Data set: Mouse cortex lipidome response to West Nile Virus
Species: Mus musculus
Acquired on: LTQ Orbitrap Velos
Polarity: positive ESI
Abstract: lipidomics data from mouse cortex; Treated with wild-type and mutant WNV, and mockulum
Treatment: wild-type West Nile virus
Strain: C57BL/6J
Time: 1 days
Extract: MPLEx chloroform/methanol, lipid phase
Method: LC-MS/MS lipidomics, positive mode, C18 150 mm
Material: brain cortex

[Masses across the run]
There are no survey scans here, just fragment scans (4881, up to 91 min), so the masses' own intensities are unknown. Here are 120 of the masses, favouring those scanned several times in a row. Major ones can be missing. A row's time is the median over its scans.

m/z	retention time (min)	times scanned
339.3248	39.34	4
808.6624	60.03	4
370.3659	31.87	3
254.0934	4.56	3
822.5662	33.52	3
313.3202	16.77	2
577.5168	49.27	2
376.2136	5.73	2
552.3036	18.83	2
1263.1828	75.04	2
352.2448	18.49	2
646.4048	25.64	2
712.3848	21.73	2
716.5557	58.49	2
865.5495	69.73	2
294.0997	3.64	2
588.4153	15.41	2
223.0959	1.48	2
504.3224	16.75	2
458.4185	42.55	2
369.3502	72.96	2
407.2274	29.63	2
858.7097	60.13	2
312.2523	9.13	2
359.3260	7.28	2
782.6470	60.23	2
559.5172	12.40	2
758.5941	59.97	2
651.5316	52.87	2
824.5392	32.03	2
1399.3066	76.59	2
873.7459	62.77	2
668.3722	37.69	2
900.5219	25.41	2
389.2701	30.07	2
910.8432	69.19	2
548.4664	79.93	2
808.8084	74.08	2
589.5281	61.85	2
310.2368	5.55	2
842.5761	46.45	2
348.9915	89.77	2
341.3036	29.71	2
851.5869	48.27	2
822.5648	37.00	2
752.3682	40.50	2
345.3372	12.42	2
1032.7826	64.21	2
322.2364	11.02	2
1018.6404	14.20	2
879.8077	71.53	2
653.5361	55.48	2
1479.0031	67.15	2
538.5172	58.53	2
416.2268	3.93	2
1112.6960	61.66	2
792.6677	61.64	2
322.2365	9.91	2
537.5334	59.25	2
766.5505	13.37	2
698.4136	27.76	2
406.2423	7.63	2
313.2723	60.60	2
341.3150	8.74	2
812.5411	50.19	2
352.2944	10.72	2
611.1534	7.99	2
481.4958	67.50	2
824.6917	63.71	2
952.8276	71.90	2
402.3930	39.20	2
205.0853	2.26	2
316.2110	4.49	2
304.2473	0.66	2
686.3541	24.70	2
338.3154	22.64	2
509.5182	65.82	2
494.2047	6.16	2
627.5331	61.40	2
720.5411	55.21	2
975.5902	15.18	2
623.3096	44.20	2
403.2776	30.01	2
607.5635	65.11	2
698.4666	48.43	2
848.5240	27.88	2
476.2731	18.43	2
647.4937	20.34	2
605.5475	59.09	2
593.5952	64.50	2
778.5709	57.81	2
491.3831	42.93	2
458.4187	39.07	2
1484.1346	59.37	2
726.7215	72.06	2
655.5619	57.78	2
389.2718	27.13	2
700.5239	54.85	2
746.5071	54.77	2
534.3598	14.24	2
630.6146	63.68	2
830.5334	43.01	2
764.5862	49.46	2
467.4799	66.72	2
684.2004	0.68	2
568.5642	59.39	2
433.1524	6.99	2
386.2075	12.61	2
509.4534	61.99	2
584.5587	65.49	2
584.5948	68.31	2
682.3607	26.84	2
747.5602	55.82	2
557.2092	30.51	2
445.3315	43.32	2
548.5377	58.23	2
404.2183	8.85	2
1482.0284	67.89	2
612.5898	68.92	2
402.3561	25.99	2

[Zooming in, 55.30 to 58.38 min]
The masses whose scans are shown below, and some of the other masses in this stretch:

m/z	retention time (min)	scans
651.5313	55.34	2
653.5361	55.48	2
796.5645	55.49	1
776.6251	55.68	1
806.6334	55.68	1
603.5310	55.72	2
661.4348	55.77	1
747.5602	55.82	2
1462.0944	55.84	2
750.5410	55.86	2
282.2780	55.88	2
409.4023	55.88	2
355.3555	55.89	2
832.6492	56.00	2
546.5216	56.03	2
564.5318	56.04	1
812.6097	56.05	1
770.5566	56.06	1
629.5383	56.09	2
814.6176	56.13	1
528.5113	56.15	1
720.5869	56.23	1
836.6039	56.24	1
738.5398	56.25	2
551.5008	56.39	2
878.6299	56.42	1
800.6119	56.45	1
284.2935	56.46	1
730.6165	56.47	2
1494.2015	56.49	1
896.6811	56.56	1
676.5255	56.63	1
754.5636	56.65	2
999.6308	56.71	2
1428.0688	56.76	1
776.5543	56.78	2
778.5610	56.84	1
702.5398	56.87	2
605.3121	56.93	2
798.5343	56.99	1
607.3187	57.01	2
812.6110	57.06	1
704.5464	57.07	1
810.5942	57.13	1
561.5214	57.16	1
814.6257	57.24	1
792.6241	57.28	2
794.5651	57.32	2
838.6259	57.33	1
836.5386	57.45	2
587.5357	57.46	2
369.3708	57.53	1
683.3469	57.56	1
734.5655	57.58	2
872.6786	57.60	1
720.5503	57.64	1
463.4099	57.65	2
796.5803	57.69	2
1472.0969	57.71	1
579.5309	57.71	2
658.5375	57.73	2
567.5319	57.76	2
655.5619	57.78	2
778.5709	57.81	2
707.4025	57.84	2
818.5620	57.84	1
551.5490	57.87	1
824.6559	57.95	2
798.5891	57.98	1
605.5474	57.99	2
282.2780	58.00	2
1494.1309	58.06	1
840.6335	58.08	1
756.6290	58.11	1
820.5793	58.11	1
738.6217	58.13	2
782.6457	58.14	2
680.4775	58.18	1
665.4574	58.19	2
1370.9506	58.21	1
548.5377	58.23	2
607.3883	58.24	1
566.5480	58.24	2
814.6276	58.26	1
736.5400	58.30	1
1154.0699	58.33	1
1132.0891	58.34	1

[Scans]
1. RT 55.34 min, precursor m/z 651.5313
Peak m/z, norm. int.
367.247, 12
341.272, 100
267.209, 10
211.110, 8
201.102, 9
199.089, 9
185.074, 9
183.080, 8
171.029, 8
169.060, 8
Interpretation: Ion formula C43H71O4+; adduct and structure open. This scan alone may not settle the call.

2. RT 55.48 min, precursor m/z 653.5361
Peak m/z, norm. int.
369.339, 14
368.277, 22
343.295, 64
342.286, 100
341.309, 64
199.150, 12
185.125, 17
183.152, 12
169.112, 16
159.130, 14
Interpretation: Not annotated.

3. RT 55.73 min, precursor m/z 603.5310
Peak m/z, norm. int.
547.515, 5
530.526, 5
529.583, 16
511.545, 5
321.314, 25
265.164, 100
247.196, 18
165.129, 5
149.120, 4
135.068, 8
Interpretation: Ion formula C39H71O4+; adduct and structure open. This scan alone may not settle the call.

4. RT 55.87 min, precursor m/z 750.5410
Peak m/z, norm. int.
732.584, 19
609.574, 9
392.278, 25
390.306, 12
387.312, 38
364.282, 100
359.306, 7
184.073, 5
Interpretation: Ion formula C43H77NO7P+; adduct and structure open. This scan alone may not settle the call.

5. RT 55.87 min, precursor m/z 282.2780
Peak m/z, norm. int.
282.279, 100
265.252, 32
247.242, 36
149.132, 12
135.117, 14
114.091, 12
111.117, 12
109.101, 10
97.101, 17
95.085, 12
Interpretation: Tentatively the lipid FA 18:1 amide (C18H35NO, [M+H]+).
Annotated peaks:
  95.085 = C7H11+
  97.101 = C7H13+
  109.101 = C8H13+
  111.117 = C8H15+
  114.091 = C6H12NO+
  135.117 = C10H15+
  149.132 = C11H17+
  247.242 = C18H31+
  265.252 = C18H33O+
  282.279 = C18H36NO+ (precursor)

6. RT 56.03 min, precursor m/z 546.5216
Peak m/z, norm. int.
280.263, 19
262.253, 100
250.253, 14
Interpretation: Tentatively the lipid Cer 36:2;O2 (C36H69NO3, [M+H-H2O]+).
Annotated peaks:
  250.253 = C17H32N+
  262.253 = C18H32N+
  280.263 = C18H34NO+

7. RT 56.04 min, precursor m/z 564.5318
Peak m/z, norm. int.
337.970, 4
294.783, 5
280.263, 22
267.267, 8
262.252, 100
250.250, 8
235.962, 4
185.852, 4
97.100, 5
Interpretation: Tentatively the lipid Cer 36:2;O2 (C36H69NO3, [M+H]+).
Annotated peaks:
  262.252 = C18H32N+
  280.263 = C18H34NO+

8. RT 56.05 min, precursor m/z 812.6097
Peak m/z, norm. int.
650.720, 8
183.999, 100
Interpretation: Tentative composition C46H87NO8P+. This scan alone may not settle the call.

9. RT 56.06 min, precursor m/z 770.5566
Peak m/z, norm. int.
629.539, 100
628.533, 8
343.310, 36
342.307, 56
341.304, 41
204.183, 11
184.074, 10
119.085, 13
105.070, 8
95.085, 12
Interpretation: Losses from the precursor: C2H8NO4P to 629.539. Small ions: 119.085 C9H11+, 105.070 C8H9+, 95.085 C7H11+.

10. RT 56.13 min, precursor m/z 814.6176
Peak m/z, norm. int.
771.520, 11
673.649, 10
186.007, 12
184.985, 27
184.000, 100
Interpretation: Tentatively the lipid PC 36:0 (C44H88NO8P, [M+Na]+). The selected precursor is its M+2 isotope peak.

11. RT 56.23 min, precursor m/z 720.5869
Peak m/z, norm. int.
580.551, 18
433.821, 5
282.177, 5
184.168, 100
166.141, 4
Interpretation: Tentative composition C40H83NO7P+. This scan alone may not settle the call.

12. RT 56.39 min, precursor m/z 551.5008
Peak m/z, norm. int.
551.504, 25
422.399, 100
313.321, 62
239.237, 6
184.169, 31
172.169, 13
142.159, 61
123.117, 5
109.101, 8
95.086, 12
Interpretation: Tentative composition C35H67O4+. This scan alone may not settle the call. Some main peaks are unassigned, so the spectrum may be mixed.

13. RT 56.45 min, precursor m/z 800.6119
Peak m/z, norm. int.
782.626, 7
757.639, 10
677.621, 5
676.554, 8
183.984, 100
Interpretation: Ion formula C45H87NO8P+; adduct and structure open. This scan alone may not settle the call. Some main peaks are unassigned, so the spectrum may be mixed.

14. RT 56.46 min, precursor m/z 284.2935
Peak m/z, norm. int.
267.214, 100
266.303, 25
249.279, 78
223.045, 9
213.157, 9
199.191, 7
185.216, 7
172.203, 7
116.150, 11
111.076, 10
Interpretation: Tentative composition C18H38NO+. Some main peaks are unassigned, so the spectrum may be mixed.

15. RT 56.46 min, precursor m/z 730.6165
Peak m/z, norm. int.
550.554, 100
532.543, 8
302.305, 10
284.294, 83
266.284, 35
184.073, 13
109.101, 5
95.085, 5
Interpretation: Likely the lipid HexCer 36:0;O2 (C42H83NO8, [M+H]+).
Annotated peaks:
  95.085 = C7H11+
  109.101 = C8H13+
  266.284 = C18H36N+
  284.294 = C18H38NO+
  302.305 = C18H40NO2+
  532.543 = C36H70NO+
  550.554 = C36H72NO2+

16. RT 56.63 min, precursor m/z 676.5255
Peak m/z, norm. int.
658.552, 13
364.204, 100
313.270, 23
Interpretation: Ion formula C37H75NO7P+; adduct and structure open.
Annotated peaks:
  364.204 = C20H31NO3P+

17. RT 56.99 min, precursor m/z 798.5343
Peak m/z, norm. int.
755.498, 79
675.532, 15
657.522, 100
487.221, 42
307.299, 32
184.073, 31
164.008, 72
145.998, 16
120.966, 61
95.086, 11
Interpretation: Ion formula C45H78NNaO7P+; adduct and structure open.
Annotated peaks:
  95.086 = C7H11+
  145.998 = C2H6NNaO3P+
  164.008 = C2H8NNaO4P+
  307.299 = C21H39O+
  487.221 = C25H37NaO6P+
  755.498 = C43H73NaO7P+

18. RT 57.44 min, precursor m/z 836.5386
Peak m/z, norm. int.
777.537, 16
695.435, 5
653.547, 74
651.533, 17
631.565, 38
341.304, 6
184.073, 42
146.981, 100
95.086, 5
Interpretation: Tentative composition C46H79NO10P+.
Annotated peaks:
  95.086 = C7H11+
  184.073 = C5H15NO4P+
  341.304 = C21H41O3+
  631.565 = C41H75O4+
  653.547 = C43H73O4+

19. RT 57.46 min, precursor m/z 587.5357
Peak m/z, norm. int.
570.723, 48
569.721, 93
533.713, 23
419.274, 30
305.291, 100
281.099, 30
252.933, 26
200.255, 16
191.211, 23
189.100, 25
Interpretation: Tentative composition C39H71O3+. This scan alone may not settle the call. Some main peaks are unassigned, so the spectrum may be mixed.

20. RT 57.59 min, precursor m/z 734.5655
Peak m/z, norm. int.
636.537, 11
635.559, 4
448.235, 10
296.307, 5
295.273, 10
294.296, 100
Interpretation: Tentative composition C40H81NO8P+. Some main peaks are unassigned, so the spectrum may be mixed.

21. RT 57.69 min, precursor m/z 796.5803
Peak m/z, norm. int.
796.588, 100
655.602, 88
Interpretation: Ion formula C45H83NO8P+; adduct and structure open. Likely class: Glycerophospholipids. This scan alone may not settle the call.
Annotated peaks:
  655.602 = C44H79O3+
  796.588 = C45H83NO8P+ (precursor)

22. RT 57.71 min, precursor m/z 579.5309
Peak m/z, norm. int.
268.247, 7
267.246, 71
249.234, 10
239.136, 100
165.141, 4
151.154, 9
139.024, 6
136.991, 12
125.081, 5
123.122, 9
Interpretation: Ion formula C37H71O4+; adduct and structure open. This scan alone may not settle the call.

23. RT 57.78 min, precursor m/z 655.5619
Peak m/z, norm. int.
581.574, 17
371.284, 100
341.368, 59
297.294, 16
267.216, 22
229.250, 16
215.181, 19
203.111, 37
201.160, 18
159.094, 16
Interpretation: Ion formula C43H75O4+; adduct and structure open. This scan alone may not settle the call. Some main peaks are unassigned, so the spectrum may be mixed.

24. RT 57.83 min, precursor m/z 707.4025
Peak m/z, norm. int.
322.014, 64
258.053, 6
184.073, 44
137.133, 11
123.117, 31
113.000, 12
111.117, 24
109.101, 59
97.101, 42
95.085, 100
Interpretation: Small ions: 137.133 C10H17+, 123.117 C9H15+, 111.117 C8H15+, 109.101 C8H13+, 97.101 C7H13+, 95.085 C7H11+.

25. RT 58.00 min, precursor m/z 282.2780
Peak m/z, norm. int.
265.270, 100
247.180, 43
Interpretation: Tentative composition C18H36NO+. Some main peaks are unassigned, so the spectrum may be mixed.

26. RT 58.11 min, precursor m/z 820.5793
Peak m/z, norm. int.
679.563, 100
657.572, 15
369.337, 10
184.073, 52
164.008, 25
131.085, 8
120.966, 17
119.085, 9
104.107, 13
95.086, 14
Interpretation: Ion formula C47H83NO8P+; adduct and structure open.

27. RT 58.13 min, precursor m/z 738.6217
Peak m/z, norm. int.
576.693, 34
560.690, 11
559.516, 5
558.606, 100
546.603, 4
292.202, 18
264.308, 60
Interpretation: Ion formula C44H84NO7+; adduct and structure open. This scan alone may not settle the call.

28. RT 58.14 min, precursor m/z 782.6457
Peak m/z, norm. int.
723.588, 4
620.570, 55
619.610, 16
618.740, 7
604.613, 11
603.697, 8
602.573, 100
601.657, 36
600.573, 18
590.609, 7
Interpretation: Likely the lipid HexCer 40:2;O2 (C46H87NO8, [M+H]+). This scan alone may not settle the call.
Annotated peaks:
  600.573 = C40H74NO2+
  602.573 = C36H76NO5+

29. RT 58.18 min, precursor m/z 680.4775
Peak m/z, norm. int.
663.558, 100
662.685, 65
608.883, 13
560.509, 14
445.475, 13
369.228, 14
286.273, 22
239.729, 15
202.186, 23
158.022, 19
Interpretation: Tentative composition C42H67NO4P+. This ion alone may not settle the call. Some main peaks are unassigned, so the spectrum may be mixed.

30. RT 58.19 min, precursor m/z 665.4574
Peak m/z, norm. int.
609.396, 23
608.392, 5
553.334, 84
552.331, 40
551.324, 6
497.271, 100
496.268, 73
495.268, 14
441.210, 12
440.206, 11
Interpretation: Tentative composition C42H64O4P+. The selected precursor is its M+2 isotope peak.

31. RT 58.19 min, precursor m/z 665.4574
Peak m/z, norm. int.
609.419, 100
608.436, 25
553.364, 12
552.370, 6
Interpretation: Tentative composition C42H64O4P+. The selected precursor is its M+2 isotope peak.

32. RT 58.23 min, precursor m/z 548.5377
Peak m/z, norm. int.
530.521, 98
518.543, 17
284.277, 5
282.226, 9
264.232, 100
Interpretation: Tentative composition C36H70NO2+. This scan alone may not settle the call.

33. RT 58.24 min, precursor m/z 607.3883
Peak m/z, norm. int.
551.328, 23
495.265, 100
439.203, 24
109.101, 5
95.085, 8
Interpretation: C38H56O4P+; most likely C38H55O4P as [M+H]+. No structure assigned.
Annotated peaks:
  95.085 = C7H11+
  109.101 = C8H13+
  439.203 = C26H32O4P+
  495.265 = C30H40O4P+
  551.328 = C34H48O4P+
Possible structures for C38H55O4P [M+H]+ (probability):
  CC(C)(C)c1ccc(OP(=O)(Oc2ccc(C(C)(C)C)cc2C(C)(C)C)Oc2ccc(C(C)(C)C)cc2C(C)(C)C)cc1 (in silico): 0.16
  (2-tert-butylphenyl) bis(2,4-ditert-butylphenyl) phosphate, CC(C)(C)c1ccc(OP(=O)(Oc2ccccc2C(C)(C)C)Oc2ccc(C(C)(C)C)cc2C(C)(C)C)c(C(C)(C)C)c1: 0.04
  not listed: 0.80

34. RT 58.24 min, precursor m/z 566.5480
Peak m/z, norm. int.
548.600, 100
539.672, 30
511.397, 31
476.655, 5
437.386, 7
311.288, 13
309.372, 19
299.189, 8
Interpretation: Ion formula C36H72NO3+; adduct and structure open. This scan alone may not settle the call. Some main peaks are unassigned, so the spectrum may be mixed.

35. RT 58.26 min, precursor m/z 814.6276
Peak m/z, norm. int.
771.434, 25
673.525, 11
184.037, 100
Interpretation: Tentative composition C46H89NO8P+. This scan alone may not settle the call.
Annotated peaks:
  184.037 = C4H11NO5P+

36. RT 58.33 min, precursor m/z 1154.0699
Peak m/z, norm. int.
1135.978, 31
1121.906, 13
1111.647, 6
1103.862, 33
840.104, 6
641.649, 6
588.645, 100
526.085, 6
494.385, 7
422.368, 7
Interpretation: Ion formula C72H142N2NaO6+; adduct and structure open. This ion alone may not settle the call. Some main peaks are unassigned, so the spectrum may be mixed.

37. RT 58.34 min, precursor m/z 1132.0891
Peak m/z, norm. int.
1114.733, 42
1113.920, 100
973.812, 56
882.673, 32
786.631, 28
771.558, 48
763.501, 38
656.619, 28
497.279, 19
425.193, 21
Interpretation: Tentative composition C72H143N2O6+. This ion alone may not settle the call. Some main peaks are unassigned, so the spectrum may be mixed.

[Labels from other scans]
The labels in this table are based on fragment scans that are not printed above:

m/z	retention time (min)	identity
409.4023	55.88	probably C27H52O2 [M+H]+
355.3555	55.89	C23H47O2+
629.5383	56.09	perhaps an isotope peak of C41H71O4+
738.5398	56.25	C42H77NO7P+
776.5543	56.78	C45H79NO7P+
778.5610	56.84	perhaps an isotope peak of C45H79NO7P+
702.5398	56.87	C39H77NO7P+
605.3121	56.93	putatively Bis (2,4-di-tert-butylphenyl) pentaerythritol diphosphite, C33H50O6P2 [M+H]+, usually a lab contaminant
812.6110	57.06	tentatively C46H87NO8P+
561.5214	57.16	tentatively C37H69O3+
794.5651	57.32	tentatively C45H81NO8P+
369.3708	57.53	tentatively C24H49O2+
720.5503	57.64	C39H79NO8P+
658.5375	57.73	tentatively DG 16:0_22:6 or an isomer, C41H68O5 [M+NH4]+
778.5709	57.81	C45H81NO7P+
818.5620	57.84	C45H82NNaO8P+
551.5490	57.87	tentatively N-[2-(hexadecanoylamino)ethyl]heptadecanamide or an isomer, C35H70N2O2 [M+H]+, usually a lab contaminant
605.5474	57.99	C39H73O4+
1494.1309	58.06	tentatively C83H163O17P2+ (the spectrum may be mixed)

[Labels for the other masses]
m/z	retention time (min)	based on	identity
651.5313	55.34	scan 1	probably C43H71O4+
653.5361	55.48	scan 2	unknown
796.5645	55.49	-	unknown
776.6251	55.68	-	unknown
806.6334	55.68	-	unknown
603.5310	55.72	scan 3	probably C39H71O4+
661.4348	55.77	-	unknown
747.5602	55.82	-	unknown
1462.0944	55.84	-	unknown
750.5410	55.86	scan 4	probably C43H77NO7P+
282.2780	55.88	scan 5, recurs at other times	tentatively FA 18:1 amide, C18H35NO [M+H]+, usually a lab contaminant (perhaps background, or a peak's tail)
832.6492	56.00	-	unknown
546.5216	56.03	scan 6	tentatively Cer 36:2;O2, C36H69NO3 [M+H-H2O]+
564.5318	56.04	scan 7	tentatively Cer 36:2;O2, C36H69NO3 [M+H]+
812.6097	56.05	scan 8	tentatively C46H87NO8P+
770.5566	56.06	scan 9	unknown
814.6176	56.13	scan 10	perhaps an isotope peak of C44H88NNaO8P+
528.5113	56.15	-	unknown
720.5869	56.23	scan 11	tentatively C40H83NO7P+
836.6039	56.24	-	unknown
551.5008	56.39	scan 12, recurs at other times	tentatively C35H67O4+ (the spectrum may be mixed) (perhaps background, or a peak's tail)
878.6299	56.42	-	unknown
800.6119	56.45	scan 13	probably C45H87NO8P+ (the spectrum may be mixed)
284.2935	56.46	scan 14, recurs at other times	tentatively C18H38NO+ (the spectrum may be mixed) (perhaps background, or a peak's tail)
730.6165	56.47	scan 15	likely HexCer 36:0;O2, C42H83NO8 [M+H]+
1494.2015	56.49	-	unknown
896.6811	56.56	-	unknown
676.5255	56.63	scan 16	C37H75NO7P+
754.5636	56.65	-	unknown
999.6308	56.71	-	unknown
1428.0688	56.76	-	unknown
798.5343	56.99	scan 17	C45H78NNaO7P+
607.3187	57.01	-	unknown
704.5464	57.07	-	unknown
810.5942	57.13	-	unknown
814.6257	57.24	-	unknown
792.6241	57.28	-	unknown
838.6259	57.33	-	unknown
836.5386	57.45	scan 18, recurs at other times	tentatively C46H79NO10P+ (perhaps background, or a peak's tail)
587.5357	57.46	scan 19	tentatively C39H71O3+ (the spectrum may be mixed)
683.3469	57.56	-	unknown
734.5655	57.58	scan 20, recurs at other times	tentatively C40H81NO8P+ (the spectrum may be mixed) (perhaps background, or a peak's tail)
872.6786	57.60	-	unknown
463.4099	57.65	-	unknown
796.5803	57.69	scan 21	probably C45H83NO8P+
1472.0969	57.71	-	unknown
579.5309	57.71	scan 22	probably C37H71O4+
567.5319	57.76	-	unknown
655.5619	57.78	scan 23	probably C43H75O4+ (the spectrum may be mixed)
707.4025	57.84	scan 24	unknown
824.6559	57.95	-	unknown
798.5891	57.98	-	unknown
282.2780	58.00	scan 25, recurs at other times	tentatively C18H36NO+ (the spectrum may be mixed) (perhaps background, or a peak's tail)
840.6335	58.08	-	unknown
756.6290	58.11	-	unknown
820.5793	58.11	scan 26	probably C47H83NO8P+
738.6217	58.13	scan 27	probably C44H84NO7+
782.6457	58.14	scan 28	likely HexCer 40:2;O2, C46H87NO8 [M+H]+
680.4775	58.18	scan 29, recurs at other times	tentatively C42H67NO4P+ (the spectrum may be mixed) (perhaps background, or a peak's tail)
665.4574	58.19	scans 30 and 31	perhaps an isotope peak of C42H64O4P+
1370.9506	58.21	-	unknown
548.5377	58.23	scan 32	tentatively C36H70NO2+
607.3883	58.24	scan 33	probably C38H55O4P [M+H]+
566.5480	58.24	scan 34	probably C36H72NO3+ (the spectrum may be mixed)
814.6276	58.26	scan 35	tentatively C46H89NO8P+
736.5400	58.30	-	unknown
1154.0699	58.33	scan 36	probably C72H142N2NaO6+ (the spectrum may be mixed)
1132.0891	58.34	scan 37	tentatively C72H143N2O6+ (the spectrum may be mixed)